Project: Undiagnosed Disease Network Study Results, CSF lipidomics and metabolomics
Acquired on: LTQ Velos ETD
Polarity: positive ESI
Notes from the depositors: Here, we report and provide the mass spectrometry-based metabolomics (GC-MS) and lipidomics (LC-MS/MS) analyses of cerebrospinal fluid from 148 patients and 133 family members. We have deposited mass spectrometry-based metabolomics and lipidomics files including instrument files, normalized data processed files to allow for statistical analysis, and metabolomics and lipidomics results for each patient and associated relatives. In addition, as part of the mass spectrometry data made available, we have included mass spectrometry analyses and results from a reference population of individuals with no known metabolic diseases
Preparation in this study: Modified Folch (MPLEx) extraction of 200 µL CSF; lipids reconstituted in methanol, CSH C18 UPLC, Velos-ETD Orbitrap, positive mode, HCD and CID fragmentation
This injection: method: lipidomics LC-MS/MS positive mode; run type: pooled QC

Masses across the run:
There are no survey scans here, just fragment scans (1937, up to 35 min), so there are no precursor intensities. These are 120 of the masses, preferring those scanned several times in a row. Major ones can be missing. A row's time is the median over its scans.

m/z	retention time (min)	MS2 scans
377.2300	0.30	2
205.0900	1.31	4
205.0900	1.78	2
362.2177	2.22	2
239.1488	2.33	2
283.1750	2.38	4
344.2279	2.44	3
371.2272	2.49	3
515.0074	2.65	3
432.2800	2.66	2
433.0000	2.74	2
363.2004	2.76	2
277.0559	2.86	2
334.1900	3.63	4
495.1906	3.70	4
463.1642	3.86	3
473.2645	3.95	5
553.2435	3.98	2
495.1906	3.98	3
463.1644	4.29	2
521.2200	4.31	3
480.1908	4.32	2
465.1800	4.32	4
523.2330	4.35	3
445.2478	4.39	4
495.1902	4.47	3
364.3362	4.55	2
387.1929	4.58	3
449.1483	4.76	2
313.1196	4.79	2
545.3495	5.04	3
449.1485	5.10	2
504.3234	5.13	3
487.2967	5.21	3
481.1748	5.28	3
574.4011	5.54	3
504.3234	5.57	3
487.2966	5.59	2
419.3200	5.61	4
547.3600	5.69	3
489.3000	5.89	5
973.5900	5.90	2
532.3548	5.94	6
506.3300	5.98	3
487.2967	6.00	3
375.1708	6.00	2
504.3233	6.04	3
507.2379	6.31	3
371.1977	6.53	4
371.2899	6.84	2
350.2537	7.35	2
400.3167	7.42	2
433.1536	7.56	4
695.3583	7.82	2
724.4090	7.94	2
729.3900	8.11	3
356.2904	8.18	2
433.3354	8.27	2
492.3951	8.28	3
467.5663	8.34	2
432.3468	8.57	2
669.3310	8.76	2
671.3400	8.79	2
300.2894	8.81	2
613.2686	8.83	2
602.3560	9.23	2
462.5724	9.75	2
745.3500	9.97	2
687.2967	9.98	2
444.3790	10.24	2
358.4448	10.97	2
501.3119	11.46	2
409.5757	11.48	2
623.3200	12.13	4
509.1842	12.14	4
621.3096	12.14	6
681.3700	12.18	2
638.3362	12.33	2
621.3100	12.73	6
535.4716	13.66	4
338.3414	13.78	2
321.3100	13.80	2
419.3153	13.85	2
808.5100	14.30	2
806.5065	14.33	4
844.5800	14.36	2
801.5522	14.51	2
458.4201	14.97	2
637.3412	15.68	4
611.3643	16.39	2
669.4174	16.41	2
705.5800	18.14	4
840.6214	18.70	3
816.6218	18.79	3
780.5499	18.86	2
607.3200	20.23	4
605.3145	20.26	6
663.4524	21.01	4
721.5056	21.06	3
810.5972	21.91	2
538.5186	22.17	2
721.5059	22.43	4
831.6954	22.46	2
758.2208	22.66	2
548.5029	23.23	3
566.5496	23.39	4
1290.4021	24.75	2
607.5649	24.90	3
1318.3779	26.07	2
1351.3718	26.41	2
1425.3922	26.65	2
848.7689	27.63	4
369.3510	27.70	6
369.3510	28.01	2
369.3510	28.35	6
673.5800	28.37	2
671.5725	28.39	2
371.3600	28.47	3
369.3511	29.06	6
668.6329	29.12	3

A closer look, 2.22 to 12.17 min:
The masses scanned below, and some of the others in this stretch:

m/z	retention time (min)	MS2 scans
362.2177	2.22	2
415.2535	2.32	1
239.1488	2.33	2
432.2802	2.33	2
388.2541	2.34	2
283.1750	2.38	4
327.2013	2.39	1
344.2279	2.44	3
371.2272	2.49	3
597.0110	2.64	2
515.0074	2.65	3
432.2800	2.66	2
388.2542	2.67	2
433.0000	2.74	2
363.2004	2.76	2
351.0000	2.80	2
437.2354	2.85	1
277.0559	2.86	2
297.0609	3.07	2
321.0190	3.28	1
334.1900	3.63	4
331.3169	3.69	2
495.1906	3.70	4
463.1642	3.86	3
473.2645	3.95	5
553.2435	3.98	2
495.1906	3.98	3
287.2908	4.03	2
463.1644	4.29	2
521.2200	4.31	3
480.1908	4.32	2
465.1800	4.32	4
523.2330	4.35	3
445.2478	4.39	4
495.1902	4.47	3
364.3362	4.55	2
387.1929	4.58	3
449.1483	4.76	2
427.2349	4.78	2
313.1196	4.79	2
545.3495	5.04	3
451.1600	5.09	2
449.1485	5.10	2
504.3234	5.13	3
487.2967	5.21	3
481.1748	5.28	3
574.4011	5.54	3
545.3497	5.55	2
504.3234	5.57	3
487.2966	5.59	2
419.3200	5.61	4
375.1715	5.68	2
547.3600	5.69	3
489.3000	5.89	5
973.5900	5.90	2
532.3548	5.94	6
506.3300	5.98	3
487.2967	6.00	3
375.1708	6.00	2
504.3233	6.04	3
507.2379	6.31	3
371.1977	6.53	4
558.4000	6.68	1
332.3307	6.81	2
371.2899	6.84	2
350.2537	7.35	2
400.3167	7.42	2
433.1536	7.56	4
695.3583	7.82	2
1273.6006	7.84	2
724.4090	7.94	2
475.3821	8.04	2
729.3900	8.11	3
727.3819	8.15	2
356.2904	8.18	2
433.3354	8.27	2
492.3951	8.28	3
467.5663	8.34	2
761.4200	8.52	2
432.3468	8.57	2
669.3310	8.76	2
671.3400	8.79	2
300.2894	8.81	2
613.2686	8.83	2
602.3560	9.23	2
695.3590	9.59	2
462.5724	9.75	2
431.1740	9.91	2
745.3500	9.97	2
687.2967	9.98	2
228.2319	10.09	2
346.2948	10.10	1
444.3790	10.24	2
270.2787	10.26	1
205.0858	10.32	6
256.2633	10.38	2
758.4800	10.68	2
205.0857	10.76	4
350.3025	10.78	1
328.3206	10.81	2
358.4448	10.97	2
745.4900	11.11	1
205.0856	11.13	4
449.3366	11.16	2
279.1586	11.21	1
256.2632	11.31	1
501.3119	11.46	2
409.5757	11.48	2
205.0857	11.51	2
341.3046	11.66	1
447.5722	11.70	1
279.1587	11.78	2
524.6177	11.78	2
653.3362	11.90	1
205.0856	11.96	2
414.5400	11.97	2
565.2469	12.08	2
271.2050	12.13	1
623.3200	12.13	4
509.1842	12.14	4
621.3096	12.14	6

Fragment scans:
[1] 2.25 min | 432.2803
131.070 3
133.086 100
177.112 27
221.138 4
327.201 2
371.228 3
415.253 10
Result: [M+NH4]+ of C18H38O10: Nonaethylene glycol, OCCOCCOCCOCCOCCOCCOCCOCCOCCO. Class: Organooxygen compounds.
Possible structures for C18H38O10 [M+NH4]+ (probability):
  Nonaethylene glycol, OCCOCCOCCOCCOCCOCCOCCOCCOCCO 0.92
  something else 0.08
Peak assignments:
  133.086: C6H13O3+
  177.112: C8H17O4+
  221.138: C10H21O5+
  415.253: C18H39O10+ (loss of NH3)

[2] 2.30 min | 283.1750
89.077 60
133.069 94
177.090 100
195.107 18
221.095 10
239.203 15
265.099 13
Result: Composition C12H27O7+; not identified further. A better scan would help confirm this. Much of the strong signal is not assigned to this ion.

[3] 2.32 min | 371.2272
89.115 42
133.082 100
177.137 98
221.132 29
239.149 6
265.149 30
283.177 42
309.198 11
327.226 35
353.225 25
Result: Composition C16H35O9+; not identified further. A better scan would help confirm this. Much of the strong signal is not assigned to this ion.

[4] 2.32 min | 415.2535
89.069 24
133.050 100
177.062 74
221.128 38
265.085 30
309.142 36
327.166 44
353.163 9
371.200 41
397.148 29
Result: Appears at about the same time as scan 1, and the two masses fit one molecule, C18H38O10, as [M+NH4]+ there and [M+H]+ here. So this ion is probably C18H39O10+.

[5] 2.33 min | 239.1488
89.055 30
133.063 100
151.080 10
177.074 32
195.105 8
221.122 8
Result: Composition C10H23O6+; not identified further. A better scan would help confirm this. Much of the strong signal is not assigned to this ion.

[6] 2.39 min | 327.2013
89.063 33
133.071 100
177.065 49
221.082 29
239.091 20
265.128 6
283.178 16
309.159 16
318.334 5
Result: Tentative composition C14H31O8+. A better scan would help confirm this. Much of the strong signal is not assigned to this ion.

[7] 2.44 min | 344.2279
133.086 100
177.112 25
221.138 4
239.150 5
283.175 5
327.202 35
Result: [M+NH4]+ of C14H30O8: heptaethylene glycol, OCCOCCOCCOCCOCCOCCOCCO. Class: Organooxygen compounds.
Possible structures for C14H30O8 [M+NH4]+ (probability):
  heptaethylene glycol, OCCOCCOCCOCCOCCOCCOCCO 0.99
  something else 0.01
Peak assignments:
  133.086: C6H13O3+
  177.112: C8H17O4+
  239.150: C10H23O6+
  283.175: C12H27O7+ (loss of C2H7NO)
  327.202: C14H31O8+ (loss of NH3)

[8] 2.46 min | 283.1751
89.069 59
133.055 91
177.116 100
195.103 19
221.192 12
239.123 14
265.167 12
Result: Composition C12H27O7+; not identified further. A better scan would help confirm this. Much of the strong signal is not assigned to this ion.

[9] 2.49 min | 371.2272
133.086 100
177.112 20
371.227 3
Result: Likely Octaethylene glycol, OCCOCCOCCOCCOCCOCCOCCOCCO (C16H34O9, [M+H]+). Class: Organooxygen compounds.
Possible structures for C16H34O9 [M+H]+ (probability):
  Octaethylene glycol, OCCOCCOCCOCCOCCOCCOCCOCCO 0.83
  something else 0.17
Peak assignments:
  133.086: C6H13O3+
  177.112: C8H17O4+
  371.227: precursor

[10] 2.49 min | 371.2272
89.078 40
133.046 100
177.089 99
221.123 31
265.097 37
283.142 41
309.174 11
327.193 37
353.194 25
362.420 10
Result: Composition C16H35O9+; not identified further. A better scan would help confirm this. Much of the strong signal is not assigned to this ion.

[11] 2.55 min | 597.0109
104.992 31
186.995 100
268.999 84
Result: Likely salt cluster ion: C14H21O14Na8+.

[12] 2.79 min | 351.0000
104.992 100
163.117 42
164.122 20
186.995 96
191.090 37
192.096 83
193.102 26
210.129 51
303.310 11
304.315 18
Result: Likely salt cluster ion: C8H12O8Na5+. A better scan would help confirm this.

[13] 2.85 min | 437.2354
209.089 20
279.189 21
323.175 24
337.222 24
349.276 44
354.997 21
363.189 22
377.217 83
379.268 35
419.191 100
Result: Tentative composition C18H38NaO10+. Another ion of the same compound would help confirm this.

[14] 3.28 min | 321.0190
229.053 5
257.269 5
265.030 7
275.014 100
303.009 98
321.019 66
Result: Likely lorazepam, O=C1Nc2ccc(Cl)cc2C(c2ccccc2Cl)=NC1O (C15H10Cl2N2O2, [M+H]+). Class: Benzodiazepines.
Possible structures for C15H10Cl2N2O2 [M+H]+ (probability):
  lorazepam, O=C1Nc2ccc(Cl)cc2C(c2ccccc2Cl)=NC1O 0.74
  3,7-dichloro-4-hydroxy-5-phenyl-3H-1,4-benzodiazepin-2-one, O=C1N=c2ccc(Cl)cc2=C(c2ccccc2)N(O)C1Cl 0.08
  O=C1Cc2ccc(Cl)nc2C(c2ccccc2Cl)=NC1O 0.05
  O=C1C(O)N=C(c2ccccc2Cl)c2ccccc2N1Cl 0.03
  something else 0.10
Peak assignments:
  229.053: C13H10ClN2+ (loss of C2HClO2)
  265.030: C13H11Cl2N2+ (loss of C2O2)
  275.014: C14H9Cl2N2+ (loss of CH2O2)
  303.009: C15H9Cl2N2O+ (loss of H2O)
  321.019: precursor

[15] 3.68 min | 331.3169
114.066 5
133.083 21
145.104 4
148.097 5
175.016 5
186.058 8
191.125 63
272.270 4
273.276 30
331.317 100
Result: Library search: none. No formula scored well. Fragments with one fitting formula: 114.066 C4H8N3O+.

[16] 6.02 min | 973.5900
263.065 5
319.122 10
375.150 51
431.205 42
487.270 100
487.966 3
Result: Tentative composition C58H87O8P2+. A better scan would help confirm this.

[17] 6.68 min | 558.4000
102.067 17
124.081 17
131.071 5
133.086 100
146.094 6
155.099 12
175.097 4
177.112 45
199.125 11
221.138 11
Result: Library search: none. Ranked ion formulas (unconfirmed): C30H56NO8+ 0.52. If C30H56NO8+: assigned ions: 175.097 C8H15O4+, 131.071 C6H11O3+.

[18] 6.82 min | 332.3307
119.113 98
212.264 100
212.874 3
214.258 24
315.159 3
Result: Composition C23H42N+; not identified further. A better scan would help confirm this.

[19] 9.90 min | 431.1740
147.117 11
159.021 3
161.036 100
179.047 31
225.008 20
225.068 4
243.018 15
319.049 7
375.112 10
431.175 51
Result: Tentative composition C20H33O6P2+.
Possible structures for C20H32O6P2 [M+H]+ (probability):
  COP1OCC2(CO1)COP(Oc1ccc(C(C)(C)C)cc1C(C)(C)C)OC2 (in silico) 0.18
  something else 0.82
Peak assignments:
  147.117: C11H15+
  161.036: C6H10O3P+
  225.008: C6H11O5P2+
  225.068: C11H14O3P+
  243.018: C6H13O6P2+
  319.049: C12H17O6P2+
  375.112: C16H25O6P2+ (loss of C4H8)
  431.175: precursor

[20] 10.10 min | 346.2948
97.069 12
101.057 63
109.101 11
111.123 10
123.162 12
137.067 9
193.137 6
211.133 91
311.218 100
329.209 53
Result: Tentative composition C19H40NO4+. Much of the strong signal is not assigned to this ion.

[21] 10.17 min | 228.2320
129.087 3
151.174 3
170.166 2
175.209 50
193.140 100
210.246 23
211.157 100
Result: Tentative composition C14H30NO+. A better scan would help confirm this. Much of the strong signal is not assigned to this ion.

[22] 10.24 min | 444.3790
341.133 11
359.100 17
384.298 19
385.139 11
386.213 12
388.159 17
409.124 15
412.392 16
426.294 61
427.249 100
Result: Reads as siloxane background ion. A better scan would help confirm this.

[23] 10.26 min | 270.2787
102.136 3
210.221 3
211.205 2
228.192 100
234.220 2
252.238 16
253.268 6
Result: Tentative composition C17H36NO+. A better scan would help confirm this.

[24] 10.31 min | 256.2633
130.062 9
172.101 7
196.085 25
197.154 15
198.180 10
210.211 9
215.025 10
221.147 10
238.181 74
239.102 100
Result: Tentative composition C16H34NO+. Much of the strong signal is not assigned to this ion.

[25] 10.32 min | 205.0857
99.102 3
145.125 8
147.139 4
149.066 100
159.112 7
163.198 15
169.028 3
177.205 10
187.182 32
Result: Tentative composition C12H13O3+. A better scan would help confirm this. Much of the strong signal is not assigned to this ion.

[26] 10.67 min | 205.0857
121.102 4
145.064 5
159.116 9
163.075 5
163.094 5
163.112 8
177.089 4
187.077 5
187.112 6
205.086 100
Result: Tentative composition C12H13O3+.

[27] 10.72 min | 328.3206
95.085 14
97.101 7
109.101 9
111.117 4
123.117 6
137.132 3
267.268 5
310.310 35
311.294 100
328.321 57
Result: Likely NAE 18:0, CCCCCCCCCCCCCCCCCC(=O)NCCO or a close isomer (C20H41NO2, [M+H]+). Class: Organonitrogen compounds.
Peak assignments:
  95.085: C7H11+
  97.101: C7H13+
  109.101: C8H13+
  123.117: C9H15+
  267.268: C18H35O+ (loss of C2H7NO)
  310.310: C20H40NO+ (loss of H2O)
  311.294: C20H39O2+ (loss of NH3)
  328.321: precursor

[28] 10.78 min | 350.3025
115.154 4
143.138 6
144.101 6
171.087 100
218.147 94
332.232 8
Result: Elutes with scan 27, and the two masses fit one molecule, C20H41NO2, as [M+H]+ there and [M+Na]+ here. The ion is then C20H41NNaO2+.

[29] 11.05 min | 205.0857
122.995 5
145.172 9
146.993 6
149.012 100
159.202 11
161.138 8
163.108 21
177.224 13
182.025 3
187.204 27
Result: Tentative composition C12H13O3+. A better scan would help confirm this. Much of the strong signal is not assigned to this ion.

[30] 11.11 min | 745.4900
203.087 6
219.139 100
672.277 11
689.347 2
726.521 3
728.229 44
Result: Tentative composition C44H65N4O6+. Another ion of the same compound would help confirm this.

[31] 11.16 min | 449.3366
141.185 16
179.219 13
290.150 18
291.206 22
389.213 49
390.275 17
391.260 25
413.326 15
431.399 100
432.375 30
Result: Tentative composition C26H45N2O4+. A better scan would help confirm this. Much of the strong signal is not assigned to this ion.

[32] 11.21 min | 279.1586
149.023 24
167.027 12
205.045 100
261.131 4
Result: Tentative composition C16H23O4+. Much of the strong signal is not assigned to this ion.

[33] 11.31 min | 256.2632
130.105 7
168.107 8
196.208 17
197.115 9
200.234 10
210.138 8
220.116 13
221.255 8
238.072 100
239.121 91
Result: Tentative composition C16H34NO+.

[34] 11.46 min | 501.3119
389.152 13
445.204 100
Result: Tentative composition C30H46O4P+. A better scan would help confirm this. Much of the strong signal is not assigned to this ion.

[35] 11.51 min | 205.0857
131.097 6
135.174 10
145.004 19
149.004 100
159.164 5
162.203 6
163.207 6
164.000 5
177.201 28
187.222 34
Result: Tentative composition C12H13O3+. A better scan would help confirm this. Much of the strong signal is not assigned to this ion.

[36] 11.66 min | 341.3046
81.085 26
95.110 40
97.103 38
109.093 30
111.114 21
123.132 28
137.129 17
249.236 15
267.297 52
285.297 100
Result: Composition C21H41O3+; not identified further. A better scan would help confirm this. Much of the strong signal is not assigned to this ion.

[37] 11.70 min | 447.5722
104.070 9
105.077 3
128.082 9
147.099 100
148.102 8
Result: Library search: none. No formula scored well. Fragments with one fitting formula: 128.082 C5H10N3O+, 104.070 C4H10NO2+.

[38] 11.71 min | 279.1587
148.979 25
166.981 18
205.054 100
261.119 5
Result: Tentative composition C16H23O4+. Much of the strong signal is not assigned to this ion.

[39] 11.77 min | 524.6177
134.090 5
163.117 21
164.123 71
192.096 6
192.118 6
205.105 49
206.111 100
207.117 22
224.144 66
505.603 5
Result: Reads as inorganic or metal-containing ion. A better scan would help confirm this.

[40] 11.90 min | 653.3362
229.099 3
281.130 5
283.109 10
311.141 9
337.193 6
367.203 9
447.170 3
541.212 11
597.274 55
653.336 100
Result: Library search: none. Ranked ion formulas (unconfirmed): C34H55O8P2+ 0.85. The first would be C34H54O8P2 as [M+H]+. If C34H55O8P2+: assigned product ions: 597.274 C30H47O8P2+, 541.212 C26H39O8P2+, 447.170 C20H33O7P2+, 367.203 C20H32O4P+, 337.193 C19H30O3P+, 311.141 C16H24O4P+, 283.109 C14H20O4P+, 281.130 C15H22O3P+, 229.099 C11H18O3P+. Precursor loses C4H8 to 597.274.

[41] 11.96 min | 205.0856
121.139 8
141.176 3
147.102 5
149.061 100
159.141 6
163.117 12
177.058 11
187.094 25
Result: Composition C12H13O3+; not identified further. A better scan would help confirm this. Much of the strong signal is not assigned to this ion.

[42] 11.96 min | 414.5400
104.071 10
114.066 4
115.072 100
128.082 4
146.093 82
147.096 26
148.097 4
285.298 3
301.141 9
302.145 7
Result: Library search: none. No formula scored well. Fragments with one fitting formula: 146.093 C5H12N3O2+, 104.071 C4H10NO2+.

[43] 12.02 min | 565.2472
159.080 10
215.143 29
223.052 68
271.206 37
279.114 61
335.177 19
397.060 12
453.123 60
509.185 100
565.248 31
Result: Tentative composition C29H43O7P2+.
Peak assignments:
  159.080: C11H11O+
  215.143: C15H19O+
  223.052: C11H12O3P+
  271.206: C19H27O+
  279.114: C15H20O3P+
  335.177: C19H28O3P+
  397.060: C17H19O7P2+
  453.123: C21H27O7P2+
  509.185: C25H35O7P2+ (loss of C4H8)
  565.248: precursor

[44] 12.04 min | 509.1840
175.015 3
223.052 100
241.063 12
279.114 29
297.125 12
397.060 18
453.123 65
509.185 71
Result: Reads as metal adduct ion.

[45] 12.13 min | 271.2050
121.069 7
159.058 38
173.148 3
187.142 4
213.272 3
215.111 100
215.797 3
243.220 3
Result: Composition C19H27O+; not identified further. A better scan would help confirm this. Much of the strong signal is not assigned to this ion.

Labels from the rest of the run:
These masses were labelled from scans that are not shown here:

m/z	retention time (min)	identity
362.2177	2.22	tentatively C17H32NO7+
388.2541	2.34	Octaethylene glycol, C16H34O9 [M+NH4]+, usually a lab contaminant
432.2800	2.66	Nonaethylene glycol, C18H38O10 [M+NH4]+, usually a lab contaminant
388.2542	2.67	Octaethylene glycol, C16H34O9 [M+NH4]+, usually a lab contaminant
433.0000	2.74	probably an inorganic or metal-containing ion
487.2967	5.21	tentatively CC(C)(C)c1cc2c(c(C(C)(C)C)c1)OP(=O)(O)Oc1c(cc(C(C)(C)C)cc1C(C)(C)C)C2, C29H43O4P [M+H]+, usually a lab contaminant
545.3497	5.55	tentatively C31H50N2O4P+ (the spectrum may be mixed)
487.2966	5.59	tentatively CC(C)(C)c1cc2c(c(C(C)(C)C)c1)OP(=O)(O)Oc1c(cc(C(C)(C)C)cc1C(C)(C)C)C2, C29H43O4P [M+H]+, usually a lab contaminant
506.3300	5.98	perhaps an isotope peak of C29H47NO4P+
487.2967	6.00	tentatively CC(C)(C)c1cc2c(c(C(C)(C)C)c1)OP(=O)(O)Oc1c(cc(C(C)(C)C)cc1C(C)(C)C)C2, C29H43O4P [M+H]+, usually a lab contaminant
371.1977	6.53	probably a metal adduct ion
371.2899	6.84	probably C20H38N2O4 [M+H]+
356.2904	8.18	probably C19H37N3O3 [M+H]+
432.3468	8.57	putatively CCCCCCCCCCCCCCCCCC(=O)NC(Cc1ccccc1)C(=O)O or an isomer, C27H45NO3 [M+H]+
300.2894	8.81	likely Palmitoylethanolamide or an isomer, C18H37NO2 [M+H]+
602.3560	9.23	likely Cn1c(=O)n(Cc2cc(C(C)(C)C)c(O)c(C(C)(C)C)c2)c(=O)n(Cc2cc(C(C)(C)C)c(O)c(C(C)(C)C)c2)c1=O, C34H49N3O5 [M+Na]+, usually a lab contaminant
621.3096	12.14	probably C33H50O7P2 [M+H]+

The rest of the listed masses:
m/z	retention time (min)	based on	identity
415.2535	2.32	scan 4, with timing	probably [M+H]+ of the molecule that gives 432.2802 (Nonaethylene glycol), usually a lab contaminant
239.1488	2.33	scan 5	probably C10H23O6+ (the spectrum may be mixed), in a PEG-type series, so probably a contaminant
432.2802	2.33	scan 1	Nonaethylene glycol, C18H38O10 [M+NH4]+, usually a lab contaminant
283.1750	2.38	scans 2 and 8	probably C12H27O7+ (the spectrum may be mixed), in a PEG-type series, so probably a contaminant
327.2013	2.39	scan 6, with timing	probably [M+H]+ of the molecule that gives 344.2279 (heptaethylene glycol), usually a lab contaminant
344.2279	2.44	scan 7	heptaethylene glycol, C14H30O8 [M+NH4]+, usually a lab contaminant
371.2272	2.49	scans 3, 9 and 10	likely Octaethylene glycol, C16H34O9 [M+H]+, usually a lab contaminant
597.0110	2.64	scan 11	probably a salt cluster ion
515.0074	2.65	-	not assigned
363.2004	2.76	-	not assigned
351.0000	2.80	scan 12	probably a salt cluster ion
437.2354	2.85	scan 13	tentatively C18H38NaO10+
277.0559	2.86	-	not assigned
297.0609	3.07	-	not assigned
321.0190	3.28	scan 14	likely lorazepam, C15H10Cl2N2O2 [M+H]+
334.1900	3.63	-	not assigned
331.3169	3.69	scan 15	not assigned
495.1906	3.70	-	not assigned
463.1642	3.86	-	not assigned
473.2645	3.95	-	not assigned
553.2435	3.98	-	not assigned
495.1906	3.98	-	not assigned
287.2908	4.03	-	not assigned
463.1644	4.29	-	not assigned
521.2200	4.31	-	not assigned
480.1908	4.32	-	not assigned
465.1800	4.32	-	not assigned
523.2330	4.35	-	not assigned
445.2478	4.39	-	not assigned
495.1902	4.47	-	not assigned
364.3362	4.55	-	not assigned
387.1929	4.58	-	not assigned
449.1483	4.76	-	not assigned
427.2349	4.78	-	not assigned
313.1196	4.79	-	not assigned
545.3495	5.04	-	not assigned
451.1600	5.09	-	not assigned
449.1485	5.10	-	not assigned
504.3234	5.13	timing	probably [M+NH4]+ of the molecule that gives 487.2967 (C29H43O4P), usually a lab contaminant
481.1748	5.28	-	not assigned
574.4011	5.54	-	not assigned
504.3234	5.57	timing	probably [M+NH4]+ of the molecule that gives 487.2966 (C29H43O4P), usually a lab contaminant
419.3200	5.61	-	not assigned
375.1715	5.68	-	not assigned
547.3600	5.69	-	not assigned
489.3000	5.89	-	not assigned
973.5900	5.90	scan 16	tentatively C58H87O8P2+
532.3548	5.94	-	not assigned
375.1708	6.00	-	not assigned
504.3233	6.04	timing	probably [M+NH4]+ of the molecule that gives 487.2967 (C29H43O4P), usually a lab contaminant
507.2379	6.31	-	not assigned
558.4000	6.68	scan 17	not assigned
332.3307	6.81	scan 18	probably C23H42N+
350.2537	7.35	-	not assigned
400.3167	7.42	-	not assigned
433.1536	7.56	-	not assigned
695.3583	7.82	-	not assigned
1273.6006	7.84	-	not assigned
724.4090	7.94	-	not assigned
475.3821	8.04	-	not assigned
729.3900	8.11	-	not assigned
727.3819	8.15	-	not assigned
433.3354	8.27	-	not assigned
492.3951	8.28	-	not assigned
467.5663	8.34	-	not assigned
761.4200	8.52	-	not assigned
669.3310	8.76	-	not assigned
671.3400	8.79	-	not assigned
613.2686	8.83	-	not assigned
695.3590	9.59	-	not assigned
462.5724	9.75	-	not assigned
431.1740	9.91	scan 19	tentatively C20H33O6P2+
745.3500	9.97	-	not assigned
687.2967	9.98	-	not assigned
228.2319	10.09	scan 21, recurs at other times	tentatively C14H30NO+ (the spectrum may be mixed) (perhaps background, or a peak's tail)
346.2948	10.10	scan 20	tentatively C19H40NO4+ (the spectrum may be mixed)
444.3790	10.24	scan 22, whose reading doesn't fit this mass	not assigned
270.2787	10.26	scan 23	tentatively C17H36NO+
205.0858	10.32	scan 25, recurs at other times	tentatively C12H13O3+ (the spectrum may be mixed) (perhaps background, or a peak's tail)
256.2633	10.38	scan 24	tentatively C16H34NO+ (the spectrum may be mixed)
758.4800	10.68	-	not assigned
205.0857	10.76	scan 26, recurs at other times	tentatively C12H13O3+ (perhaps background, or a peak's tail)
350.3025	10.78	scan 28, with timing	probably [M+Na]+ of the molecule that gives 328.3206 (likely NAE 18:0 or an isomer)
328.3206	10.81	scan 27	likely NAE 18:0 or an isomer, C20H41NO2 [M+H]+
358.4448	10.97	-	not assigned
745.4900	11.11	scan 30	tentatively C44H65N4O6+
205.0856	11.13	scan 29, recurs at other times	tentatively C12H13O3+ (the spectrum may be mixed) (perhaps background, or a peak's tail)
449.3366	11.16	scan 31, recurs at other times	tentatively C26H45N2O4+ (the spectrum may be mixed) (perhaps background, or a peak's tail)
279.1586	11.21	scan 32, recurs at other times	tentatively C16H23O4+ (the spectrum may be mixed) (perhaps background, or a peak's tail)
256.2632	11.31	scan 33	tentatively C16H34NO+
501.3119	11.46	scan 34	tentatively C30H46O4P+ (the spectrum may be mixed)
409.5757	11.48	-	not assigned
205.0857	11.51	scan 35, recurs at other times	tentatively C12H13O3+ (the spectrum may be mixed) (perhaps background, or a peak's tail)
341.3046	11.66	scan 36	probably C21H41O3+ (the spectrum may be mixed)
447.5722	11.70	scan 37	not assigned
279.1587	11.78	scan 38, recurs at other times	tentatively C16H23O4+ (the spectrum may be mixed) (perhaps background, or a peak's tail)
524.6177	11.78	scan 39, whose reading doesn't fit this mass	not assigned
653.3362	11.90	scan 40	not assigned
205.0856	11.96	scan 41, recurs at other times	probably C12H13O3+ (the spectrum may be mixed) (perhaps background, or a peak's tail)
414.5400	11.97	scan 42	not assigned
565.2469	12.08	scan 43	tentatively C29H43O7P2+
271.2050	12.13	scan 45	probably C19H27O+ (the spectrum may be mixed)
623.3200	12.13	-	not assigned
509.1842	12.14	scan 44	probably a metal adduct ion

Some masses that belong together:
- At 2.33 min, 2 masses probably come from one molecule, Nonaethylene glycol (C18H38O10), usually a lab contaminant: 432.2802 [M+NH4]+ and 415.2535 [M+H]+.
- At 2.44 min, 2 masses probably come from one molecule, heptaethylene glycol (C14H30O8), usually a lab contaminant: 344.2279 [M+NH4]+ and 327.2013 [M+H]+.
- At 5.21 min, 2 masses probably come from one molecule, tentatively CC(C)(C)c1cc2c(c(C(C)(C)C)c1)OP(=O)(O)Oc1c(cc(C(C)(C)C)cc1C(C)(C)C)C2 (C29H43O4P), usually a lab contaminant: 487.2967 [M+H]+ and 504.3234 [M+NH4]+.
- At 5.59 min, 2 masses probably come from one molecule, tentatively CC(C)(C)c1cc2c(c(C(C)(C)C)c1)OP(=O)(O)Oc1c(cc(C(C)(C)C)cc1C(C)(C)C)C2 (C29H43O4P), usually a lab contaminant: 487.2966 [M+H]+ and 504.3234 [M+NH4]+.
- At 6.00 min, 2 masses probably come from one molecule, tentatively CC(C)(C)c1cc2c(c(C(C)(C)C)c1)OP(=O)(O)Oc1c(cc(C(C)(C)C)cc1C(C)(C)C)C2 (C29H43O4P), usually a lab contaminant: 487.2967 [M+H]+ and 504.3233 [M+NH4]+.
- At 10.81 min, 2 masses probably come from one molecule, likely NAE 18:0 or an isomer (C20H41NO2): 328.3206 [M+H]+ and 350.3025 [M+Na]+.